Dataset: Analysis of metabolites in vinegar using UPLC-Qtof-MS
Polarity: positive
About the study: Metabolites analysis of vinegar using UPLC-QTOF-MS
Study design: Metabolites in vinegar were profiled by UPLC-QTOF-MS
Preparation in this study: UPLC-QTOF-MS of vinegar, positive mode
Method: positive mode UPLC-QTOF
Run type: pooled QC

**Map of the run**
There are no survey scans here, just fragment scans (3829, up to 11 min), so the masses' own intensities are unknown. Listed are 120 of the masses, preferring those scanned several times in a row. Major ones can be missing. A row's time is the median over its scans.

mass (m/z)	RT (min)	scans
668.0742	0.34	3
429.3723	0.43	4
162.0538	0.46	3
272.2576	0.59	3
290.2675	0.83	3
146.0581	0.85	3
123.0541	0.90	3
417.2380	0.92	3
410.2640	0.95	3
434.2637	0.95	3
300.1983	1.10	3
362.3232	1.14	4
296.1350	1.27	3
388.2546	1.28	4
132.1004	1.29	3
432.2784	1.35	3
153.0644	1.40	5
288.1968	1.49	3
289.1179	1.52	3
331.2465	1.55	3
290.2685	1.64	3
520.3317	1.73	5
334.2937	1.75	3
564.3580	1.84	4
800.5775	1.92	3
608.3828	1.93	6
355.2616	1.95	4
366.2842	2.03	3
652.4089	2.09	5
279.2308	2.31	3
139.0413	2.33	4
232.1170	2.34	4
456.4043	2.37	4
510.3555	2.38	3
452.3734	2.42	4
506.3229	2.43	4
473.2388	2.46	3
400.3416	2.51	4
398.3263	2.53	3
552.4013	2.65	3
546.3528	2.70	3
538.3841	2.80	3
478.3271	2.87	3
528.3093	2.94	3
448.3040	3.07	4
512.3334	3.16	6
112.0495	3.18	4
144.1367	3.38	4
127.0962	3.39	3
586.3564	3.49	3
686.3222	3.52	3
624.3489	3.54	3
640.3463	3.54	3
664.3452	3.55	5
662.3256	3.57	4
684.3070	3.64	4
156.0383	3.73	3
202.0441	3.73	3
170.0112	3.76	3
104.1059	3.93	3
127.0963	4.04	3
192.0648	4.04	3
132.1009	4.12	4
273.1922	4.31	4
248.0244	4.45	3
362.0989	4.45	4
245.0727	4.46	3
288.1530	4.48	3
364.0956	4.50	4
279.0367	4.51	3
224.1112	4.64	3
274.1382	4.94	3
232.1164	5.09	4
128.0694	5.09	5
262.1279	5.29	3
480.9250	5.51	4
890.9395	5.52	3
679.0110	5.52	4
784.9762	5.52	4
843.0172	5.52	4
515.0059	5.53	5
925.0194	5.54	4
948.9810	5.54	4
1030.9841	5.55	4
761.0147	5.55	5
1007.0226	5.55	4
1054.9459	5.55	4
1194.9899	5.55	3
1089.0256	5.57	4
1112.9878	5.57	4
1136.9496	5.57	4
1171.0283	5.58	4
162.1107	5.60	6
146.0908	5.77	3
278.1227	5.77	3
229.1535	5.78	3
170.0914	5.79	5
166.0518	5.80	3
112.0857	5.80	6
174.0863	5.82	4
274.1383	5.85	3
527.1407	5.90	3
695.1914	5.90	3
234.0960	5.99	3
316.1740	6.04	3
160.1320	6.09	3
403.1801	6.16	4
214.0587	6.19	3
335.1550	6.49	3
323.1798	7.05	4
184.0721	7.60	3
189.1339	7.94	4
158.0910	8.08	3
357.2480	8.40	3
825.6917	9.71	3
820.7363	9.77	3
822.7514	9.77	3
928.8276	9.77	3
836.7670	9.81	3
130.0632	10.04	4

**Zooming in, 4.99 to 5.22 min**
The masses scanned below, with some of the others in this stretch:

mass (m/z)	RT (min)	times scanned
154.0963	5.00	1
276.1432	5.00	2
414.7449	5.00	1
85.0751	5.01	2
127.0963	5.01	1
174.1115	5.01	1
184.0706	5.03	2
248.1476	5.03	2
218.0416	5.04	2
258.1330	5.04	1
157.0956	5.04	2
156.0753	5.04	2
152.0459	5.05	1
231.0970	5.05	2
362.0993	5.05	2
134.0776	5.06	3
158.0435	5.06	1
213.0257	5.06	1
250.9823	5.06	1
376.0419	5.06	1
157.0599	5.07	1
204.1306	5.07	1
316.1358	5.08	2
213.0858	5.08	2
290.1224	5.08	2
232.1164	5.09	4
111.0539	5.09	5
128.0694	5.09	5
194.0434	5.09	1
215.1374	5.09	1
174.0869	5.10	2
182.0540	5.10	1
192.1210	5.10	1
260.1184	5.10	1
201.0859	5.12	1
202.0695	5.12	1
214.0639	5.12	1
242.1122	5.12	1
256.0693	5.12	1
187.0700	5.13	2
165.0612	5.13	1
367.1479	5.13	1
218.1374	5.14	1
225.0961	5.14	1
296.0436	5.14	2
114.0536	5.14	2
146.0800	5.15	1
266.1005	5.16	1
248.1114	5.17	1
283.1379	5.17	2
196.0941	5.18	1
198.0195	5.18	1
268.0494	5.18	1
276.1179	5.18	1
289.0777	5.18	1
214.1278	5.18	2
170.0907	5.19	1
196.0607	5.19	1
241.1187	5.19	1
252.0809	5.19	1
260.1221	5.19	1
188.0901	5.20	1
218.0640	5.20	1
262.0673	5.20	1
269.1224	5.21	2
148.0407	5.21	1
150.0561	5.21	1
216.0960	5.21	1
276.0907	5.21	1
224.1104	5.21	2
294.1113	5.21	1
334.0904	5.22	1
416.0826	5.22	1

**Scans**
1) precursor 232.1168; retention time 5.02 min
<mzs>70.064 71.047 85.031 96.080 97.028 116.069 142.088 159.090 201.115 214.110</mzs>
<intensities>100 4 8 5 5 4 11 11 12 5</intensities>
Ion C10H18NO5+, likely [M+H]+ of C10H17NO5; structure open.
Assigned peaks:
  97.028: C5H5O2+ loss of C5H13NO3
  96.080: C6H10N+ loss of C4H8O5
  71.047: C4H7O+ loss of C6H11NO4
  70.064: C4H8N+ loss of C6H10O5

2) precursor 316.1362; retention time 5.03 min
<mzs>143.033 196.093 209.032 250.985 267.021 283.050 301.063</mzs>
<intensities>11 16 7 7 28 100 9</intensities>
Best ion formula, uncertain: C12H23NNaO7+. Another ion of the same compound would help confirm this. Some main peaks are unassigned, so the spectrum may be mixed.

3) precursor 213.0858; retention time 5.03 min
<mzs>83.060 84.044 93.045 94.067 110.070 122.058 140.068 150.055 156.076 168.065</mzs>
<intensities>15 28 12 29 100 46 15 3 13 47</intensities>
Best ion formula, uncertain: C9H13N2O4+. Another ion of the same compound would help confirm this.
Assigned peaks:
  168.065: C8H10NO3+ loss of CH3NO
  122.058: C7H8NO+ loss of C2H5NO3
  93.045: C5H5N2+ loss of C4H8O4
  84.044: C4H6NO+ loss of C5H7NO3
  83.060: C4H7N2+ loss of C5H6O4

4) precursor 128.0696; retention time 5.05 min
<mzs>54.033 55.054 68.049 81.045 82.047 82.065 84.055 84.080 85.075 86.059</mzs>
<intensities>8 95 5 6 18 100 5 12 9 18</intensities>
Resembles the [M+H]+ spectrum of Proline (O=C(O)C1CCCN1, m/z 116.0706); the precursor differs by +C. Likely C6H9NO2, observed as [M+H]+. The scaffold is a hypothesis.
Assigned peaks:
  82.065: C5H8N+ loss of CH2O2
  68.049: C4H6N+ loss of C2H4O2
  55.054: C4H7+ loss of C2H3NO2
  54.033: C3H4N+ loss of C3H6O2

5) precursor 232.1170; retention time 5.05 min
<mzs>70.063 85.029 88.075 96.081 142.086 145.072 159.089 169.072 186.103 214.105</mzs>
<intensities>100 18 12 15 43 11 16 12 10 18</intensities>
Composition C10H18NO5+; not identified further. This scan alone may not settle the call.
Assigned peaks:
  214.105: C10H16NO4+ loss of H2O
  142.086: C7H12NO2+ loss of C3H6O3
  96.081: C6H10N+ loss of C4H8O5
  88.075: C4H10NO+ loss of C6H8O4
  85.029: C4H5O2+ loss of C6H13NO3
  70.063: C4H8N+ loss of C6H10O5

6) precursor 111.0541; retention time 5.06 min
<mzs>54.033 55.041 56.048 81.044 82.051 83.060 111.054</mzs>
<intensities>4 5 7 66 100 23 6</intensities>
Ion C5H7N2O+, likely [M+H]+ of C5H6N2O; structure open. Class: Azoles.
Assigned peaks:
  111.054: C5H7N2O+ precursor
  83.060: C4H7N2+ loss of CO
  81.044: C4H5N2+ loss of CH2O
  56.048: C3H6N+ loss of C2HNO
Possible structures for C5H6N2O [M+H]+ (probability):
  Imidazole-4-acetaldehyde, O=CCc1c[nH]cn1: 49%
  other: 51%

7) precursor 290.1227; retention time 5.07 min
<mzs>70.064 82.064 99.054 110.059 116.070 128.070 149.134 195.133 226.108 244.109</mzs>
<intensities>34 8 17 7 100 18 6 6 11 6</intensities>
Losses from the precursor: CH2O2 + H2O to 226.108, C6H10O5 to 128.070. Small ions: 116.070 C5H10NO2+, 70.064 C4H8N+.

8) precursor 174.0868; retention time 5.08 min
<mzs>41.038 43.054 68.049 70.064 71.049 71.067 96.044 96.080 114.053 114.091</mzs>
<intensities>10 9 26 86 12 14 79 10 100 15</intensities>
Ion C6H12N3O3+, likely [M+H]+ of C6H11N3O3; structure open.
Assigned peaks:
  114.053: C5H8NO2+ loss of CH4N2O
  96.044: C5H6NO+ loss of CH6N2O2
  71.049: C4H7O+ loss of C2H5N3O2
  70.064: C4H8N+ loss of C2H4N2O3
  68.049: C4H6N+ loss of C2H6N2O3
  43.054: C3H7+ loss of C3H5N3O3
  41.038: C3H5+ loss of C3H7N3O3
Possible structures for C6H11N3O3 [M+H]+ (probability):
  2-oxoarginine, N=C(N)NCCCC(=O)C(=O)O: 39%
  5-(hydrazinylmethylideneamino)-2-oxopentanoic acid, NN=CNCCCC(=O)C(=O)O: 4%
  other: 57%

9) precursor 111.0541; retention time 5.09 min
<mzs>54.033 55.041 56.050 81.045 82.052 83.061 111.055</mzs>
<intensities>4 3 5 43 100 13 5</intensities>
Ion C5H7N2O+, likely [M+H]+ of C5H6N2O; structure open. Class: Azoles.
Assigned peaks:
  111.055: C5H7N2O+ precursor
  83.061: C4H7N2+ loss of CO
  81.045: C4H5N2+ loss of CH2O
  56.050: C3H6N+ loss of C2HNO
Possible structures for C5H6N2O [M+H]+ (probability):
  Imidazole-4-acetaldehyde, O=CCc1c[nH]cn1: 49%
  other: 51%

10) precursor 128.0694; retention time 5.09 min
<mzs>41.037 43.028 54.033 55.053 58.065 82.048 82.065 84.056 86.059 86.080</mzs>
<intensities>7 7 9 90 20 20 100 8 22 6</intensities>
Composition C6H10NO2+; not identified further.
Assigned peaks:
  86.059: C4H8NO+ loss of C2H2O
  82.065: C5H8N+ loss of CH2O2
  58.065: C3H8N+ loss of C3H2O2
  55.053: C4H7+ loss of C2H3NO2
  54.033: C3H4N+ loss of C3H6O2
  41.037: C3H5+ loss of C3H5NO2

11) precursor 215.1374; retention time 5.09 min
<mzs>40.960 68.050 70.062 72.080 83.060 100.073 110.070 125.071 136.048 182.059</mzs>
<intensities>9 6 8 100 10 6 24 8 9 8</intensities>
Ion C10H19N2O3+, likely [M+H]+ of C10H18N2O3; structure open.
Assigned peaks:
  125.071: C6H9N2O+ loss of C4H10O2
  83.060: C4H7N2+ loss of C6H12O3
  72.080: C4H10N+ loss of C6H9NO3
  68.050: C4H6N+ loss of C6H13NO3

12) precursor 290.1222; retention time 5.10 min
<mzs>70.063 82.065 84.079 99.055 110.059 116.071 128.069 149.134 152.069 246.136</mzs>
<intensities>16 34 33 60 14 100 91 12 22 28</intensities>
Losses from the precursor: C6H10O5 to 128.069, C6H12O6 to 110.059. Small ions: 116.071 C5H10NO2+, 84.079 C5H10N+, 70.063 C4H8N+.

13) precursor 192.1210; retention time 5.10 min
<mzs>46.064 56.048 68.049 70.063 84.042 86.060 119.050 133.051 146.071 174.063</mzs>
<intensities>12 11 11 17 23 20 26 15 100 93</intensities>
Losses from the precursor: C6H10O4 to 46.064. Small ions: 86.060 C4H8NO+, 70.063 C4H8N+, 56.048 C3H6N+, 46.064 C2H8N+.

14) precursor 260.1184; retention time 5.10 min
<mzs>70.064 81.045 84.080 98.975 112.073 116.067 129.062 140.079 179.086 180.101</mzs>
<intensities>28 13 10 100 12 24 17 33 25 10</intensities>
Small ions: 84.080 C5H10N+, 81.045 C4H5N2+, 70.064 C4H8N+.

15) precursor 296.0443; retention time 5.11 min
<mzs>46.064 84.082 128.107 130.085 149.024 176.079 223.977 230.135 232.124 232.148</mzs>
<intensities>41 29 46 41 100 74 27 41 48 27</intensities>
Small ions: 84.082 C5H10N+, 46.064 C2H8N+.

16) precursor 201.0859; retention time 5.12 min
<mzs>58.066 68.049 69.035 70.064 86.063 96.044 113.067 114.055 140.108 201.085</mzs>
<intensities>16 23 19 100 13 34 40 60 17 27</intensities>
Ion C8H13N2O4+, likely [M+H]+ of C8H12N2O4; structure open.
Assigned peaks:
  201.085: C8H13N2O4+ precursor
  114.055: C5H8NO2+ loss of C3H5NO2
  96.044: C5H6NO+ loss of C3H7NO3
  70.064: C4H8N+ loss of C4H5NO4
  68.049: C4H6N+ loss of C4H7NO4
  58.066: C3H8N+ loss of C5H5NO4
Possible structures for C8H12N2O4 [M+H]+ (probability):
  Dihydroclavaminic acid, NCCC1OC2CC(=O)N2C1C(=O)O: 29%
  NC(CC1CN2C(=O)CC2O1)C(=O)O: 6%
  other: 65%

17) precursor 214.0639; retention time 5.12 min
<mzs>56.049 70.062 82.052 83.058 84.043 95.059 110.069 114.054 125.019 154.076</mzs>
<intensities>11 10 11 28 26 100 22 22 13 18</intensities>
Small ions: 56.049 C3H6N+. Formula candidates: C8H12N3O2S+ 0.17.

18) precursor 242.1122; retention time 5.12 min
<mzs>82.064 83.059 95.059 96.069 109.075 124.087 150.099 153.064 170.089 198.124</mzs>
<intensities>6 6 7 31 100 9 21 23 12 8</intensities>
Ion C10H16N3O4+, likely [M+H]+ of C10H15N3O4; structure open. Class: Carboxylic acids and derivatives.
Assigned peaks:
  198.124: C9H16N3O2+ loss of CO2
  153.064: C7H9N2O2+ loss of C3H7NO2
  124.087: C6H10N3+ loss of C4H6O4
  109.075: C6H9N2+ loss of C4H7NO4
  95.059: C5H7N2+ loss of C5H9NO4
  83.059: C4H7N2+ loss of C6H9NO4
  82.064: C5H8N+ loss of C5H8N2O4
Possible structures for C10H15N3O4 [M+H]+ (probability):
  CC(NC(Cc1cncn1C)C(=O)O)C(=O)O: 14%
  Cn1cncc1CC(NC(=O)CCO)C(=O)O (in silico): 11%
  CC(O)C(=O)NC(Cc1cncn1C)C(=O)O (in silico): 6%
  other: 69%

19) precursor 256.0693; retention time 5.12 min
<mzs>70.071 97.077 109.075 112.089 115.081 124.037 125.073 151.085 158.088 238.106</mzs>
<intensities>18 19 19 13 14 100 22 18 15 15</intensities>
Small ions: 97.077 C5H9N2+.

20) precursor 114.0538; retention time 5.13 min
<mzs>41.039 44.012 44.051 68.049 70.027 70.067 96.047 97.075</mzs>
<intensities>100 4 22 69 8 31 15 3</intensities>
Composition C5H8NO2+; not identified further. Possibly formed in the source.
Assigned peaks:
  70.067: C4H8N+ loss of CO2
  70.027: C3H4NO+ loss of C2H4O
  68.049: C4H6N+ loss of CH2O2
  44.051: C2H6N+ loss of C3H2O2
  44.012: CH2NO+ loss of C4H6O
  41.039: C3H5+ loss of C2H3NO2

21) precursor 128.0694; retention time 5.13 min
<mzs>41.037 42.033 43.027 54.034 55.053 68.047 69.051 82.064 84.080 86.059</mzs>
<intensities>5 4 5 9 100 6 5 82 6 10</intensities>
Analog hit: Proline | O=C(O)C1CCCN1 | [M+H]+ | delta +12.0000 | +C. That gives C6H9NO2 ([M+H]+). The formula is firmer than the structure.
Assigned peaks:
  82.064: C5H8N+ loss of CH2O2
  55.053: C4H7+ loss of C2H3NO2
  54.034: C3H4N+ loss of C3H6O2
  42.033: C2H4N+ loss of C4H6O2
  41.037: C3H5+ loss of C3H5NO2

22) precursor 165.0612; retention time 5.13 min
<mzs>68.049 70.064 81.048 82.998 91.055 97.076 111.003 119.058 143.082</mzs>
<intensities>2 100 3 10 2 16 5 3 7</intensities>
Small ions: 70.064 C4H8N+. Formula candidates: C6H8F3N2+ 0.09.

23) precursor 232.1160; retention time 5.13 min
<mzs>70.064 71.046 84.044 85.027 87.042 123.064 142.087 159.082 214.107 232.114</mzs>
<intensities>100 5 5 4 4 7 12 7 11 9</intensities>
Composition C10H18NO5+; not identified further.
Assigned peaks:
  214.107: C10H16NO4+ loss of H2O
  142.087: C7H12NO2+ loss of C3H6O3
  123.064: C4H11O4+ loss of C6H7NO
  87.042: C4H7O2+ loss of C6H11NO3
  85.027: C4H5O2+ loss of C6H13NO3
  84.044: C4H6NO+ loss of C6H12O4
  70.064: C4H8N+ loss of C6H10O5

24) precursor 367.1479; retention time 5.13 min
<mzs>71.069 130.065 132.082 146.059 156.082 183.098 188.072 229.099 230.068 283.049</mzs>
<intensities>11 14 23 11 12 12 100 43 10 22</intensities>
Best ion formula, uncertain: C17H23N2O7+.
Assigned peaks:
  188.072: C11H10NO2+ loss of C6H13NO5
  183.098: C5H15N2O5+ loss of C12H8O2
  146.059: C9H8NO+
  132.082: C9H10N+
  130.065: C9H8N+

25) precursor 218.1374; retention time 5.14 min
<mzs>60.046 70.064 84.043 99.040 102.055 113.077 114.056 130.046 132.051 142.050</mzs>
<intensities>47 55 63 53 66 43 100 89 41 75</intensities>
Best ion formula, uncertain: C10H20NO4+.
Assigned peaks:
  114.056: C5H8NO2+ loss of C5H12O2
  102.055: C4H8NO2+ loss of C6H12O2
  84.043: C4H6NO+ loss of C6H14O3
  70.064: C4H8N+ loss of C6H12O4
  60.046: C2H6NO+ loss of C8H14O3

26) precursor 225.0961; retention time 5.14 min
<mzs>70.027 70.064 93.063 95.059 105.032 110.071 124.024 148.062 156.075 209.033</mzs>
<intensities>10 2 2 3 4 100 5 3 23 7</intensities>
Formula candidates: C9H13N4O3+ 0.56. The first would be C9H12N4O3 as [M+H]+. If C9H13N4O3+: assigned product ions: 156.075 C6H10N3O2+, 110.071 C5H8N3+.

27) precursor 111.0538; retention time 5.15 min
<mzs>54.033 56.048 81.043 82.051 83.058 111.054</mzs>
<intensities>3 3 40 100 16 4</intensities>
Ion C5H7N2O+, likely [M+H]+ of C5H6N2O; structure open. Class: Azoles.
Assigned peaks:
  111.054: C5H7N2O+ precursor
  83.058: C4H7N2+ loss of CO
  81.043: C4H5N2+ loss of CH2O
Possible structures for C5H6N2O [M+H]+ (probability):
  Imidazole-4-acetaldehyde, O=CCc1c[nH]cn1: 49%
  other: 51%

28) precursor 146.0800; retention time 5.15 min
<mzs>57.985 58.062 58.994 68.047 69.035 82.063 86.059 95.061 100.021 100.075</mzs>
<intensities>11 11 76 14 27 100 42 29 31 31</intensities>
Ion C6H12NO3+, likely [M+H]+ of C6H11NO3; structure open.

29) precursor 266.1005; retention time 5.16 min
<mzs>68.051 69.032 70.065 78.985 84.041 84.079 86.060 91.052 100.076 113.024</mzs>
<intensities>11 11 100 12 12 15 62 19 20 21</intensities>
Small ions: 113.024 C5H5O3+, 86.060 C4H8NO+, 84.079 C5H10N+, 70.065 C4H8N+, 68.051 C4H6N+.

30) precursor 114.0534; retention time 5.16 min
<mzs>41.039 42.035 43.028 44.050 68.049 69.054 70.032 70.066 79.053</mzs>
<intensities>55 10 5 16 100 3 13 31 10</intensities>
Composition C5H8NO2+; not identified further. Possibly formed in the source.
Assigned peaks:
  70.066: C4H8N+ loss of CO2
  68.049: C4H6N+ loss of CH2O2
  44.050: C2H6N+ loss of C3H2O2
  42.035: C2H4N+ loss of C3H4O2
  41.039: C3H5+ loss of C2H3NO2

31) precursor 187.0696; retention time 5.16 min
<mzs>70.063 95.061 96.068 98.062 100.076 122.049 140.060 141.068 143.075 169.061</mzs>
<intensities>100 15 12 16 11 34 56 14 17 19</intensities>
Best ion formula, uncertain: C7H11N2O4+. This scan alone may not settle the call.

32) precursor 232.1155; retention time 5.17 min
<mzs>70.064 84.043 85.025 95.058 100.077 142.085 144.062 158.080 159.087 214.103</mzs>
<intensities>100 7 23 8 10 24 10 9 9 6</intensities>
Ion C10H18NO5+, likely [M+H]+ of C10H17NO5; structure open. This scan alone may not settle the call.
Assigned peaks:
  158.080: C7H12NO3+ loss of C3H6O2
  142.085: C7H12NO2+ loss of C3H6O3
  100.077: C5H10NO+ loss of C5H8O4
  84.043: C4H6NO+ loss of C6H12O4
  70.064: C4H8N+ loss of C6H10O5

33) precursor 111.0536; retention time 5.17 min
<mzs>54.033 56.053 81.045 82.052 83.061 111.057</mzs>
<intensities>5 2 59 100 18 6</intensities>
Ion C5H7N2O+, likely [M+H]+ of C5H6N2O; structure open. Class: Azoles.
Assigned peaks:
  83.061: C4H7N2+ loss of CO
  81.045: C4H5N2+ loss of CH2O
  54.033: C3H4N+ loss of C2H3NO
Possible structures for C5H6N2O [M+H]+ (probability):
  Imidazole-4-acetaldehyde, O=CCc1c[nH]cn1: 49%
  other: 51%

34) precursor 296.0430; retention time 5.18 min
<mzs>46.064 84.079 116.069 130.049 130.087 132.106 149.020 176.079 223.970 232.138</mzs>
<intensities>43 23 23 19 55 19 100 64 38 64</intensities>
Small ions: 116.069 C5H10NO2+, 84.079 C5H10N+, 46.064 C2H8N+.

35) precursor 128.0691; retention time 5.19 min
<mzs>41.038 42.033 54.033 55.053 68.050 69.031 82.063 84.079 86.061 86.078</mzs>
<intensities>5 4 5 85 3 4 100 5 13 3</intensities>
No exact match. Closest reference: Proline, O=C(O)C1CCCN1 ([M+H]+ 116.0706), shifted by +12.0000 (+C). Likely C6H9NO2, observed as [M+H]+. The scaffold is a hypothesis.
Assigned peaks:
  82.063: C5H8N+ loss of CH2O2
  68.050: C4H6N+ loss of C2H4O2
  55.053: C4H7+ loss of C2H3NO2
  54.033: C3H4N+ loss of C3H6O2
  42.033: C2H4N+ loss of C4H6O2
  41.038: C3H5+ loss of C3H5NO2

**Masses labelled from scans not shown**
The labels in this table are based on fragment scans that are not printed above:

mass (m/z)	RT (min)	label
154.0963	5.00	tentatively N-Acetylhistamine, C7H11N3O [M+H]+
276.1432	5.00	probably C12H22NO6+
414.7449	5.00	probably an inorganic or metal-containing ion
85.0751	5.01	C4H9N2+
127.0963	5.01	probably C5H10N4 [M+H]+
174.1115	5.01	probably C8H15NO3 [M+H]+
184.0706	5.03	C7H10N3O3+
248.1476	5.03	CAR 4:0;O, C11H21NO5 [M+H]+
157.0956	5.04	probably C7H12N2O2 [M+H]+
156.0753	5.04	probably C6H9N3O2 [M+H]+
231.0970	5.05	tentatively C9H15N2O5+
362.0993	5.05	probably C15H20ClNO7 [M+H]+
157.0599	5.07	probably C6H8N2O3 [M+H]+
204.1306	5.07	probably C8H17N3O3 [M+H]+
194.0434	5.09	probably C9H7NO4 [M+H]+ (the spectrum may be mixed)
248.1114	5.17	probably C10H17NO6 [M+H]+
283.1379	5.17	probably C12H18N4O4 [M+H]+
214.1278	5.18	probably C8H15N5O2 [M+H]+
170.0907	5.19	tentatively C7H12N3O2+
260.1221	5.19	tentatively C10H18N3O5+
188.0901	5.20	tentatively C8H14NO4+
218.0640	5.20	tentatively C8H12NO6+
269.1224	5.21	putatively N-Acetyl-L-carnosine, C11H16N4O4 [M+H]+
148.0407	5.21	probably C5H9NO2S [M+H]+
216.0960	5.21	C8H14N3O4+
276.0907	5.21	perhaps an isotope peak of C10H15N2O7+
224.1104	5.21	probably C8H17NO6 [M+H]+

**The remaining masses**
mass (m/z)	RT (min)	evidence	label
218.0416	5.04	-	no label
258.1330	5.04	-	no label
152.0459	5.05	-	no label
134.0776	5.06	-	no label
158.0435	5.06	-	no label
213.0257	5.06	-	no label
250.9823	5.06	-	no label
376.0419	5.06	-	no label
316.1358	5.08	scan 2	tentatively C12H23NNaO7+ (the spectrum may be mixed)
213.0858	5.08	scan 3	tentatively C9H13N2O4+
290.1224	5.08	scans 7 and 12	no label
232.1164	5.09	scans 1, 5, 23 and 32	probably C10H17NO5 [M+H]+
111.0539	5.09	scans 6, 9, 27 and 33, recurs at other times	probably C5H6N2O [M+H]+ (perhaps background, or a peak's tail)
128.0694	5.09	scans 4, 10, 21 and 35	probably C6H9NO2 [M+H]+
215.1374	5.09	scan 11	probably C10H18N2O3 [M+H]+
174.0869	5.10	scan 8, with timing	probably [M+NH4]+ of the molecule that gives 157.0599 (C6H8N2O3)
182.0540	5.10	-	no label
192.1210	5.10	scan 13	no label
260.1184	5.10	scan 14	no label
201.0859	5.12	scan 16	probably C8H12N2O4 [M+H]+
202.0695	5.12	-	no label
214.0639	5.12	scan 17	no label
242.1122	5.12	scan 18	probably C10H15N3O4 [M+H]+
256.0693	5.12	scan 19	no label
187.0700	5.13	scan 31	tentatively C7H11N2O4+
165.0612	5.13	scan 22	no label
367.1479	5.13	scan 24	tentatively C17H23N2O7+
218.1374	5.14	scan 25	tentatively C10H20NO4+
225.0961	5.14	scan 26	no label
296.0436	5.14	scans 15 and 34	no label
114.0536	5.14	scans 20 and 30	probably C5H8NO2+
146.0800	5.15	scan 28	probably C6H11NO3 [M+H]+
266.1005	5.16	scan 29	no label
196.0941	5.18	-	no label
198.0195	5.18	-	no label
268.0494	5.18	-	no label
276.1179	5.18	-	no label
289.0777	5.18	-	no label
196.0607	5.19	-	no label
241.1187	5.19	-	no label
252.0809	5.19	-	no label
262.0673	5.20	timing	probably [M+K]+ of the molecule that gives 224.1104 (C8H17NO6)
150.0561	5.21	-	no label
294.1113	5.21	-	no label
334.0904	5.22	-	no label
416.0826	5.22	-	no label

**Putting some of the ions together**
- At 5.07 min, 2 masses probably come from one molecule, C6H8N2O3: 157.0599 [M+H]+ and 174.0869 [M+NH4]+.
- At 5.21 min, 2 masses probably come from one molecule, C8H17NO6: 224.1104 [M+H]+ and 262.0673 [M+K]+.